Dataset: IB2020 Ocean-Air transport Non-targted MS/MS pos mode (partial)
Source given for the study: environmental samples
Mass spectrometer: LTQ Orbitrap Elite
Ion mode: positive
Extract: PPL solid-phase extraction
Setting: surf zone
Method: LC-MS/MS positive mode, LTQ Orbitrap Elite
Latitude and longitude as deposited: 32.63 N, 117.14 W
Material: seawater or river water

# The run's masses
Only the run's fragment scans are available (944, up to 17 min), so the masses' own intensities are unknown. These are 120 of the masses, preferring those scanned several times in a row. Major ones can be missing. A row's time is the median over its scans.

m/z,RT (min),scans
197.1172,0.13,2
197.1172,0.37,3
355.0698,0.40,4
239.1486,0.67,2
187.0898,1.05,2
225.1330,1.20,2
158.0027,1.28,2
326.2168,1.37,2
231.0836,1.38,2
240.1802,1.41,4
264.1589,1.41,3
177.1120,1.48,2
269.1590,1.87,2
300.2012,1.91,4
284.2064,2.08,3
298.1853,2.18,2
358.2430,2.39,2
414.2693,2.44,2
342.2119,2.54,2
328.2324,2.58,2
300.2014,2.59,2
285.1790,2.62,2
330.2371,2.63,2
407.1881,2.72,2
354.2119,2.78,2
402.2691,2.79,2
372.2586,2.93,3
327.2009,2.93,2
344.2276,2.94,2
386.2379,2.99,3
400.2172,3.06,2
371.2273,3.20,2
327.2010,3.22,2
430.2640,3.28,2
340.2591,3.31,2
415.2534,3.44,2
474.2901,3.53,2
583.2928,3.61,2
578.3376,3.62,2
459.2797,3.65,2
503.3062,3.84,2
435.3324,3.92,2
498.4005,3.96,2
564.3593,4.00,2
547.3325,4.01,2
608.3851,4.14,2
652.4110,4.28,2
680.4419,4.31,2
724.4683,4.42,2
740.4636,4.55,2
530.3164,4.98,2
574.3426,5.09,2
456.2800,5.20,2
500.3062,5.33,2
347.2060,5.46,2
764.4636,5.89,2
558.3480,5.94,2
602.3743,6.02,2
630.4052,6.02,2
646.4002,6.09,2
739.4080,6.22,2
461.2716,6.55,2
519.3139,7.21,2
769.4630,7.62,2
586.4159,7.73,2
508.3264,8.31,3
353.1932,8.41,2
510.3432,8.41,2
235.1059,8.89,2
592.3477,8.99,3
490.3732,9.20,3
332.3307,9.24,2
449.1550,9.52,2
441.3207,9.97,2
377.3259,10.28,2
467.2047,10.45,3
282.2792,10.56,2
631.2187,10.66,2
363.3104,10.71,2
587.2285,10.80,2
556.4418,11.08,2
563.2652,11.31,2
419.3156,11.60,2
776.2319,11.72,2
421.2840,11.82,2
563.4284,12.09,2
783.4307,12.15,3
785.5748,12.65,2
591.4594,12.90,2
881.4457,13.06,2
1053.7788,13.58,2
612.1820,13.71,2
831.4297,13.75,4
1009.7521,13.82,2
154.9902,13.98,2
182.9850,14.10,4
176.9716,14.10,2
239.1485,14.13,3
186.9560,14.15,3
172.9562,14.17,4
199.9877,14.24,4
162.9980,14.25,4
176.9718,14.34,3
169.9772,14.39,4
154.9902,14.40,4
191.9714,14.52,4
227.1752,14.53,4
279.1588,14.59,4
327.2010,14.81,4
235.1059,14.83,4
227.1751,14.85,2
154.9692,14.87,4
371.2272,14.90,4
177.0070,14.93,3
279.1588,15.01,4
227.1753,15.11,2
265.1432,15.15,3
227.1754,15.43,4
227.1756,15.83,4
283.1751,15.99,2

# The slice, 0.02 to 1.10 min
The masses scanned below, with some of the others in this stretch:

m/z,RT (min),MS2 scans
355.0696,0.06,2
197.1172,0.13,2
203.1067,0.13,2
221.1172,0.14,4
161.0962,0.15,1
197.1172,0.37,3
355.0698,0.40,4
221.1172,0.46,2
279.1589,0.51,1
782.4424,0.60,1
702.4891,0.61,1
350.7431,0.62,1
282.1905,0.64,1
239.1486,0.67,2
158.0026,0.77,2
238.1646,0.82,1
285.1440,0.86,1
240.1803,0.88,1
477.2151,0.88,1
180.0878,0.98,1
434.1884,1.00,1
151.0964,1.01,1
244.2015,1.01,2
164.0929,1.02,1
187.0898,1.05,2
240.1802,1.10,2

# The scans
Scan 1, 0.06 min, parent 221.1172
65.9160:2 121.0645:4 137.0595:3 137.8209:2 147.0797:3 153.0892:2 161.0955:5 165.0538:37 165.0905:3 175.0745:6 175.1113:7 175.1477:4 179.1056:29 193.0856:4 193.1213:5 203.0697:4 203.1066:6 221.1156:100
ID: The ion is C13H17O3+. Estimated probability 1.00.
Peak assignments: 221.1156 C13H17O3+ precursor; 203.1066 C13H15O2+ loss of H2O; 193.1213 C12H17O2+ loss of CO; 193.0856 C11H13O3+ loss of C2H4; 179.1056 C11H15O2+ loss of C2H2O; 175.1113 C12H15O+ loss of CH2O2; 175.0745 C11H11O2+ loss of C2H6O; 165.0905 C10H13O2+ loss of C3H4O; 165.0538 C9H9O3+ loss of C4H8; 161.0955 C11H13O+ loss of C2H4O2; 147.0797 C10H11O+ loss of C3H6O2; 137.0595 C8H9O2+ loss of C5H8O; 121.0645 C8H9O+

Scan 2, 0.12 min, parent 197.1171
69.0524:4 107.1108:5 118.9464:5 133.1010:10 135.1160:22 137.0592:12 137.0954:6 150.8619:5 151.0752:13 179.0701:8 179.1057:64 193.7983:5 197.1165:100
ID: [M+H]+ of C11H16O3; probably Loliolide, CC1(C)CC(O)CC2(C)OC(=O)C=C12 or a near isomer. Estimated probability 0.80. Class: Benzofurans.
Possible structures for C11H16O3 [M+H]+ (probability): Loliolide, CC1(C)CC(O)CC2(C)OC(=O)C=C12: 41%; not listed: 59%
Peak assignments: 197.1165 C11H17O3+ precursor; 179.1057 C11H15O2+ loss of H2O; 151.0752 C9H11O2+ loss of C2H6O; 137.0954 C9H13O+ loss of C2H4O2; 137.0592 C8H9O2+ loss of C3H8O; 135.1160 C10H15+ loss of CH2O3; 133.1010 C10H13+ loss of CH2O2 + H2O

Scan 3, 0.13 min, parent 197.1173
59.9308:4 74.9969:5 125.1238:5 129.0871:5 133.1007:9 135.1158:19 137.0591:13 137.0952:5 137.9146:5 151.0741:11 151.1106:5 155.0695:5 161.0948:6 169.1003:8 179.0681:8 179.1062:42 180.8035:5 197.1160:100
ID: Tentatively Loliolide, CC1(C)CC(O)CC2(C)OC(=O)C=C12 (C11H16O3, [M+H]+). Estimated probability 0.59.
Possible structures for C11H16O3 [M+H]+ (probability): Loliolide, CC1(C)CC(O)CC2(C)OC(=O)C=C12: 59%; not listed: 41%
Peak assignments: 197.1160 C11H17O3+ precursor; 179.1062 C11H15O2+ loss of H2O; 161.0948 C11H13O+ loss of 2 H2O; 155.0695 C8H11O3+ loss of C3H6; 151.1106 C10H15O+ loss of CH2O2; 151.0741 C9H11O2+ loss of C2H6O; 137.0952 C9H13O+ loss of C2H4O2; 137.0591 C8H9O2+ loss of C3H8O; 135.1158 C10H15+ loss of CH2O3; 133.1007 C10H13+ loss of CH2O2 + H2O

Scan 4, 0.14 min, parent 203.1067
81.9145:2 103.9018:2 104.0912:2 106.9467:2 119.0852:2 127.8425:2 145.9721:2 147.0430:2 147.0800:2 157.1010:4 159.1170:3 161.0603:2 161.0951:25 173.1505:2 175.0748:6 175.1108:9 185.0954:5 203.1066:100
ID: The ion is C13H15O2+. Estimated probability 1.00.
Peak assignments: 203.1066 C13H15O2+ precursor; 185.0954 C13H13O+ loss of H2O; 175.1108 C12H15O+ loss of CO; 175.0748 C11H11O2+ loss of C2H4; 161.0951 C11H13O+ loss of C2H2O; 159.1170 C12H15+ loss of CO2; 157.1010 C12H13+ loss of CH2O2; 147.0800 C10H11O+ loss of C3H4O; 147.0430 C9H7O2+ loss of C4H8; 119.0852 C9H11+ loss of C4H4O2

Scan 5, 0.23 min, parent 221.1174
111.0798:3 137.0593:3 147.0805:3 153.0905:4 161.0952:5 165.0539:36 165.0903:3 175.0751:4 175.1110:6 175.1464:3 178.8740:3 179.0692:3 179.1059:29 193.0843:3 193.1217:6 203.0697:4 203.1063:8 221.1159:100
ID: The ion is C13H17O3+. Estimated probability 1.00.
Peak assignments: 221.1159 C13H17O3+ precursor; 203.1063 C13H15O2+ loss of H2O; 193.1217 C12H17O2+ loss of CO; 193.0843 C11H13O3+ loss of C2H4; 179.1059 C11H15O2+ loss of C2H2O; 179.0692 C10H11O3+ loss of C3H6; 175.1110 C12H15O+ loss of CH2O2; 175.0751 C11H11O2+ loss of C2H6O; 165.0903 C10H13O2+ loss of C3H4O; 165.0539 C9H9O3+ loss of C4H8; 161.0952 C11H13O+ loss of C2H4O2; 153.0905 C9H13O2+ loss of C4H4O; 147.0805 C10H11O+ loss of C3H6O2; 137.0593 C8H9O2+ loss of C5H8O; 111.0798 C7H11O+

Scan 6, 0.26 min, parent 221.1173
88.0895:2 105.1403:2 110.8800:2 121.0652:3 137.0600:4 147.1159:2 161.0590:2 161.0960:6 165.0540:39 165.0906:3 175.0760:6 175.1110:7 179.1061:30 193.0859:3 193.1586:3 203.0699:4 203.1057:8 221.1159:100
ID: Likely formula C13H16O3 ([M+H]+, ion C13H17O3+). Estimated probability 0.78.
Peak assignments: 221.1159 C13H17O3+ precursor; 203.1057 C13H15O2+ loss of H2O; 193.0859 C11H13O3+ loss of C2H4; 179.1061 C11H15O2+ loss of C2H2O; 175.1110 C12H15O+ loss of CH2O2; 165.0906 C10H13O2+ loss of C3H4O; 165.0540 C9H9O3+ loss of C4H8; 161.0960 C11H13O+ loss of C2H4O2; 161.0590 C10H9O2+ loss of C3H8O; 147.1159 C11H15+ loss of C2H2O3; 137.0600 C8H9O2+ loss of C5H8O

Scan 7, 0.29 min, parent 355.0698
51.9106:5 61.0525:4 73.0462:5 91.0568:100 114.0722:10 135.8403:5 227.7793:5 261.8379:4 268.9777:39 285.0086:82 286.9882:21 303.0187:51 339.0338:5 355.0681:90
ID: Likely siloxane background ion. This scan alone may not settle the call. Estimated probability 0.93.

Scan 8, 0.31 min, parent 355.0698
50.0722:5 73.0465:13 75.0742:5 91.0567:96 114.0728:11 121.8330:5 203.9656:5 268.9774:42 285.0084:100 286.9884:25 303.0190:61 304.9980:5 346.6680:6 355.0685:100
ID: Likely siloxane background ion. This scan alone may not settle the call. Estimated probability 0.93.

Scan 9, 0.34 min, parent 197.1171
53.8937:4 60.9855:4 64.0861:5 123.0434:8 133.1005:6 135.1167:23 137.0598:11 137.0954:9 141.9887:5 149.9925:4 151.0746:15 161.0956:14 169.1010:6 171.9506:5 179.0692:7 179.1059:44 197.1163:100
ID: Tentatively Loliolide, CC1(C)CC(O)CC2(C)OC(=O)C=C12 (C11H16O3, [M+H]+). Estimated probability 0.59.
Possible structures for C11H16O3 [M+H]+ (probability): Loliolide, CC1(C)CC(O)CC2(C)OC(=O)C=C12: 59%; not listed: 41%
Peak assignments: 197.1163 C11H17O3+ precursor; 179.1059 C11H15O2+ loss of H2O; 161.0956 C11H13O+ loss of 2 H2O; 151.0746 C9H11O2+ loss of C2H6O; 137.0954 C9H13O+ loss of C2H4O2; 137.0598 C8H9O2+ loss of C3H8O; 135.1167 C10H15+ loss of CH2O3; 133.1005 C10H13+ loss of CH2O2 + H2O; 123.0434 C7H7O2+ loss of C4H10O

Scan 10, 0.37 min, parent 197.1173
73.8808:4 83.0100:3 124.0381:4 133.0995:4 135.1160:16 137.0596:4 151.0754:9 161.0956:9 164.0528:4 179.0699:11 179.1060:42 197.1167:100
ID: Likely Loliolide, CC1(C)CC(O)CC2(C)OC(=O)C=C12 (C11H16O3, [M+H]+). This scan alone may not settle the call. Estimated probability 0.82.
Possible structures for C11H16O3 [M+H]+ (probability): Loliolide, CC1(C)CC(O)CC2(C)OC(=O)C=C12: 82%; not listed: 18%
Peak assignments: 197.1167 C11H17O3+ precursor; 179.1060 C11H15O2+ loss of H2O; 161.0956 C11H13O+ loss of 2 H2O; 151.0754 C9H11O2+ loss of C2H6O; 137.0596 C8H9O2+ loss of C3H8O; 135.1160 C10H15+ loss of CH2O3; 133.0995 C10H13+ loss of CH2O2 + H2O

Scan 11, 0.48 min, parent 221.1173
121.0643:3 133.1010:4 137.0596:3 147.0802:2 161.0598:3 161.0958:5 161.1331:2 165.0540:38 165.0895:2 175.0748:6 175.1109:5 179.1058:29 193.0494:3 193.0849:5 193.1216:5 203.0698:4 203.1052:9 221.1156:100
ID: The ion is C13H17O3+. Estimated probability 1.00.
Peak assignments: 221.1156 C13H17O3+ precursor; 203.1052 C13H15O2+ loss of H2O; 193.1216 C12H17O2+ loss of CO; 193.0849 C11H13O3+ loss of C2H4; 179.1058 C11H15O2+ loss of C2H2O; 175.1109 C12H15O+ loss of CH2O2; 175.0748 C11H11O2+ loss of C2H6O; 165.0895 C10H13O2+ loss of C3H4O; 165.0540 C9H9O3+ loss of C4H8; 161.0958 C11H13O+ loss of C2H4O2; 161.0598 C10H9O2+ loss of C3H8O; 147.0802 C10H11O+ loss of C3H6O2; 137.0596 C8H9O2+ loss of C5H8O; 133.1010 C10H13+ loss of C3H4O3; 121.0643 C8H9O+

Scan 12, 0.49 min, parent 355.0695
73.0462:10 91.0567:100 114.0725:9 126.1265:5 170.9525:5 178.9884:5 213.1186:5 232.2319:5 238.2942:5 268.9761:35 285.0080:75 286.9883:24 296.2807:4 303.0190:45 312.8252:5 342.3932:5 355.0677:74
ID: Likely siloxane background ion. This scan alone may not settle the call. Estimated probability 0.93.

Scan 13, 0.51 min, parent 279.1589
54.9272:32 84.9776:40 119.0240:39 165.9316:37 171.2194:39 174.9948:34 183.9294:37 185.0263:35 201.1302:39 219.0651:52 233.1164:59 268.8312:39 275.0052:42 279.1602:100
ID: Tentative composition C16H23O4+.

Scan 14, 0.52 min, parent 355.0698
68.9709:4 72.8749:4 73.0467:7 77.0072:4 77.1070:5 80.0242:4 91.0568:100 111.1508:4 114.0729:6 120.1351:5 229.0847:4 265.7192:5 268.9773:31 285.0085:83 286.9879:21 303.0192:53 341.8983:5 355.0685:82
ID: Likely siloxane background ion. This scan alone may not settle the call. Estimated probability 0.93.

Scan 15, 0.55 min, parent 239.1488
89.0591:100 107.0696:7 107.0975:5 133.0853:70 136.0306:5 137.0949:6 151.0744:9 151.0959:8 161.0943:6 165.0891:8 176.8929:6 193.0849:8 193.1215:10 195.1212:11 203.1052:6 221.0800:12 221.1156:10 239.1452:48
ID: Tentatively pentaethylene glycol, OCCOCCOCCOCCOCCO (C10H22O6, [M+H]+). This scan alone may not settle the call. Estimated probability 0.63.
Possible structures for C10H22O6 [M+H]+ (probability): pentaethylene glycol, OCCOCCOCCOCCOCCO: 63%; not listed: 37%
Peak assignments: 239.1452 C10H23O6+ precursor; 195.1212 C8H19O5+ loss of C2H4O; 151.0959 C6H15O4+ loss of C4H8O2; 151.0744 C9H11O2+; 137.0949 C9H13O+; 133.0853 C6H13O3+; 107.0696 C4H11O3+; 89.0591 C4H9O2+

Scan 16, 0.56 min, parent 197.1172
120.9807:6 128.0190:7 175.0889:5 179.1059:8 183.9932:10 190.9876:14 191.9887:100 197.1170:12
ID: The ion is C11H17O3+. This scan alone may not settle the call. Some main peaks are unassigned, so the spectrum may be mixed.

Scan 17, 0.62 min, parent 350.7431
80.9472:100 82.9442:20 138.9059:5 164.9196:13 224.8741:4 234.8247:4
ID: Likely inorganic or metal-containing ion. Estimated probability 0.80.

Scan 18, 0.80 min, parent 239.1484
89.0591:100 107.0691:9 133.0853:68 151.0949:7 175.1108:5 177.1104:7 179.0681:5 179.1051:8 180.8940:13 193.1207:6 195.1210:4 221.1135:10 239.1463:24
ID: Likely formula C10H22O6 ([M+H]+, ion C10H23O6+). This scan alone may not settle the call. Estimated probability 0.86.
Possible structures for C10H22O6 [M+H]+ (probability): pentaethylene glycol, OCCOCCOCCOCCOCCO: 35%; not listed: 65%
Peak assignments: 239.1463 C10H23O6+ precursor; 195.1210 C8H19O5+ loss of C2H4O; 177.1104 C8H17O4+ loss of C2H6O2; 151.0949 C6H15O4+ loss of C4H8O2; 133.0853 C6H13O3+; 107.0691 C4H11O3+; 89.0591 C4H9O2+

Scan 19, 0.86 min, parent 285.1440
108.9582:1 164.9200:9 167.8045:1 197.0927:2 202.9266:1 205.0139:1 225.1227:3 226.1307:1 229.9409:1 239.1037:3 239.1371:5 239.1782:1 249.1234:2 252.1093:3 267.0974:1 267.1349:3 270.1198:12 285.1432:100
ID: Tentatively Palythene, CC=CNC1=C(OC)C(=NCC(=O)O)CC(O)(CO)C1 (C13H20N2O5, [M+H]+). This scan alone may not settle the call. Estimated probability 0.69.
Possible structures for C13H20N2O5 [M+H]+ (probability): Palythene, CC=CNC1=C(OC)C(=NCC(=O)O)CC(O)(CO)C1: 69%; not listed: 31%
Peak assignments: 285.1432 C13H21N2O5+ precursor; 270.1198 C12H18N2O5+•; 252.1093 C12H16N2O4+•; 239.1371 C12H19N2O3+ loss of CH2O2; 225.1227 C11H17N2O3+ loss of C2H4O2

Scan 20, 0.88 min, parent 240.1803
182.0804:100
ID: The ion is C10H26NO5+. This scan alone may not settle the call.

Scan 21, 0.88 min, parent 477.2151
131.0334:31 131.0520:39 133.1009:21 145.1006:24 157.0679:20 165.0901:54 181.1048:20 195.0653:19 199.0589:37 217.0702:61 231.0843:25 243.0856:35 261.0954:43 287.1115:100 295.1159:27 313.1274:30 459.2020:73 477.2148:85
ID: Losses from the precursor: H2O to 459.2020. By mass alone: 145.1006 C11H13+, 133.1009 C10H13+, 131.0334 C5H7O4+.

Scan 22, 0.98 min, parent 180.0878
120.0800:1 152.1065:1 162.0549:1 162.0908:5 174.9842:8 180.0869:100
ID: By mass alone: 120.0800 C8H10N+.

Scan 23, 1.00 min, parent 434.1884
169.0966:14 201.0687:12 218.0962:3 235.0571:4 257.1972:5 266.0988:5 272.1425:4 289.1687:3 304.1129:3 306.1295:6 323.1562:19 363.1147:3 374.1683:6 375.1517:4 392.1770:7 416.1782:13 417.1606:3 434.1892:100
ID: Losses from the precursor: NH3 to 417.1606, C2H2O to 392.1770. By mass alone: 169.0966 C8H13N2O2+. Tentative formulas, best first: C19H29N3NaO7+, score 0.36; C25H28N3O2S+, score 0.28.

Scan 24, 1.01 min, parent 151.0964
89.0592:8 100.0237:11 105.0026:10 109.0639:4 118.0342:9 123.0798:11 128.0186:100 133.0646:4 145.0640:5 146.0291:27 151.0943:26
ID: Likely formula C6H14O4 ([M+H]+, ion C6H15O4+).

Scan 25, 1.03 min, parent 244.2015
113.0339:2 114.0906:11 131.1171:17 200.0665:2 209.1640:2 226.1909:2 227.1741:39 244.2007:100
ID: Likely formula C12H25N3O2 ([M+H]+, ion C12H26N3O2+). Estimated probability 0.93.
Possible structures for C12H25N3O2 [M+H]+ (probability): 6-amino-N-(6-amino-6-oxohexyl)hexanamide, NCCCCCC(=O)NCCCCCC(N)=O (in silico): 18%; not listed: 82%
Peak assignments: 244.2007 C12H26N3O2+ precursor; 227.1741 C12H23N2O2+ loss of NH3; 226.1909 C12H24N3O+ loss of H2O; 209.1640 C12H21N2O+ loss of H2O + NH3; 131.1171 C6H15N2O+; 114.0906 C6H12NO+; 113.0339 C4H5N2O2+

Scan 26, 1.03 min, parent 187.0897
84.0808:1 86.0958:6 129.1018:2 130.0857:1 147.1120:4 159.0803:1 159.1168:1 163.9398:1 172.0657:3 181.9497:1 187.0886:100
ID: Tentative composition C8H15N2OS+. Estimated probability 0.51.
Peak assignments: 187.0886 C8H15N2OS+ precursor; 129.1018 C6H13N2O+ loss of C2H2S; 86.0958 C5H12N+; 84.0808 C5H10N+

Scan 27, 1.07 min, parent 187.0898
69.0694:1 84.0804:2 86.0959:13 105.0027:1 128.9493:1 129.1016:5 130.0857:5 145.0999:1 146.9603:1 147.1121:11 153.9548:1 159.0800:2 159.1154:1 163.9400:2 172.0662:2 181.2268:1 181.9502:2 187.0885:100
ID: Tentative composition C8H15N2OS+. Estimated probability 0.51.
Peak assignments: 187.0885 C8H15N2OS+ precursor; 129.1016 C6H13N2O+ loss of C2H2S; 86.0959 C5H12N+; 84.0804 C5H10N+; 69.0694 C5H9+

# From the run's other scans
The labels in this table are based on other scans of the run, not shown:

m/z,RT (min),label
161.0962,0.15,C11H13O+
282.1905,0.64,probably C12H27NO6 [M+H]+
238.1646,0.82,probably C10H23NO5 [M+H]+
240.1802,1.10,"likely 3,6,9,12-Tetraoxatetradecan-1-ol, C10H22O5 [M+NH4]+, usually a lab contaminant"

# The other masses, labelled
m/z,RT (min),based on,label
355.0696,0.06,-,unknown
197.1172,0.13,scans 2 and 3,"likely Loliolide or an isomer, C11H16O3 [M+H]+"
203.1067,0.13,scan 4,C13H15O2+
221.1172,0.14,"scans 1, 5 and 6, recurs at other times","probably C13H16O3 [M+H]+ (perhaps background, or a peak's tail)"
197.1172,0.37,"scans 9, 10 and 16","likely Loliolide, C11H16O3 [M+H]+"
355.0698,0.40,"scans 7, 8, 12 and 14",probably a siloxane background ion
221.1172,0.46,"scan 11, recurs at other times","C13H17O3+ (perhaps background, or a peak's tail)"
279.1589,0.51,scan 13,tentatively C16H23O4+
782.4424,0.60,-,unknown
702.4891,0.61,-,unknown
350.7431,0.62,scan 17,probably an inorganic or metal-containing ion
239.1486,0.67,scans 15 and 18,"tentatively pentaethylene glycol, C10H22O6 [M+H]+, usually a lab contaminant"
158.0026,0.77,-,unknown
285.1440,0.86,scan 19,"tentatively Palythene, C13H20N2O5 [M+H]+"
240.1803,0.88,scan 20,probably C10H26NO5+
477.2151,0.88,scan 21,unknown
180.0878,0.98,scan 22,unknown
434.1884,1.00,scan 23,unknown
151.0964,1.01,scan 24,probably C6H14O4 [M+H]+
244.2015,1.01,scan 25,probably C12H25N3O2 [M+H]+
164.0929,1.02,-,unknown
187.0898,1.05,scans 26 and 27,tentatively C8H15N2OS+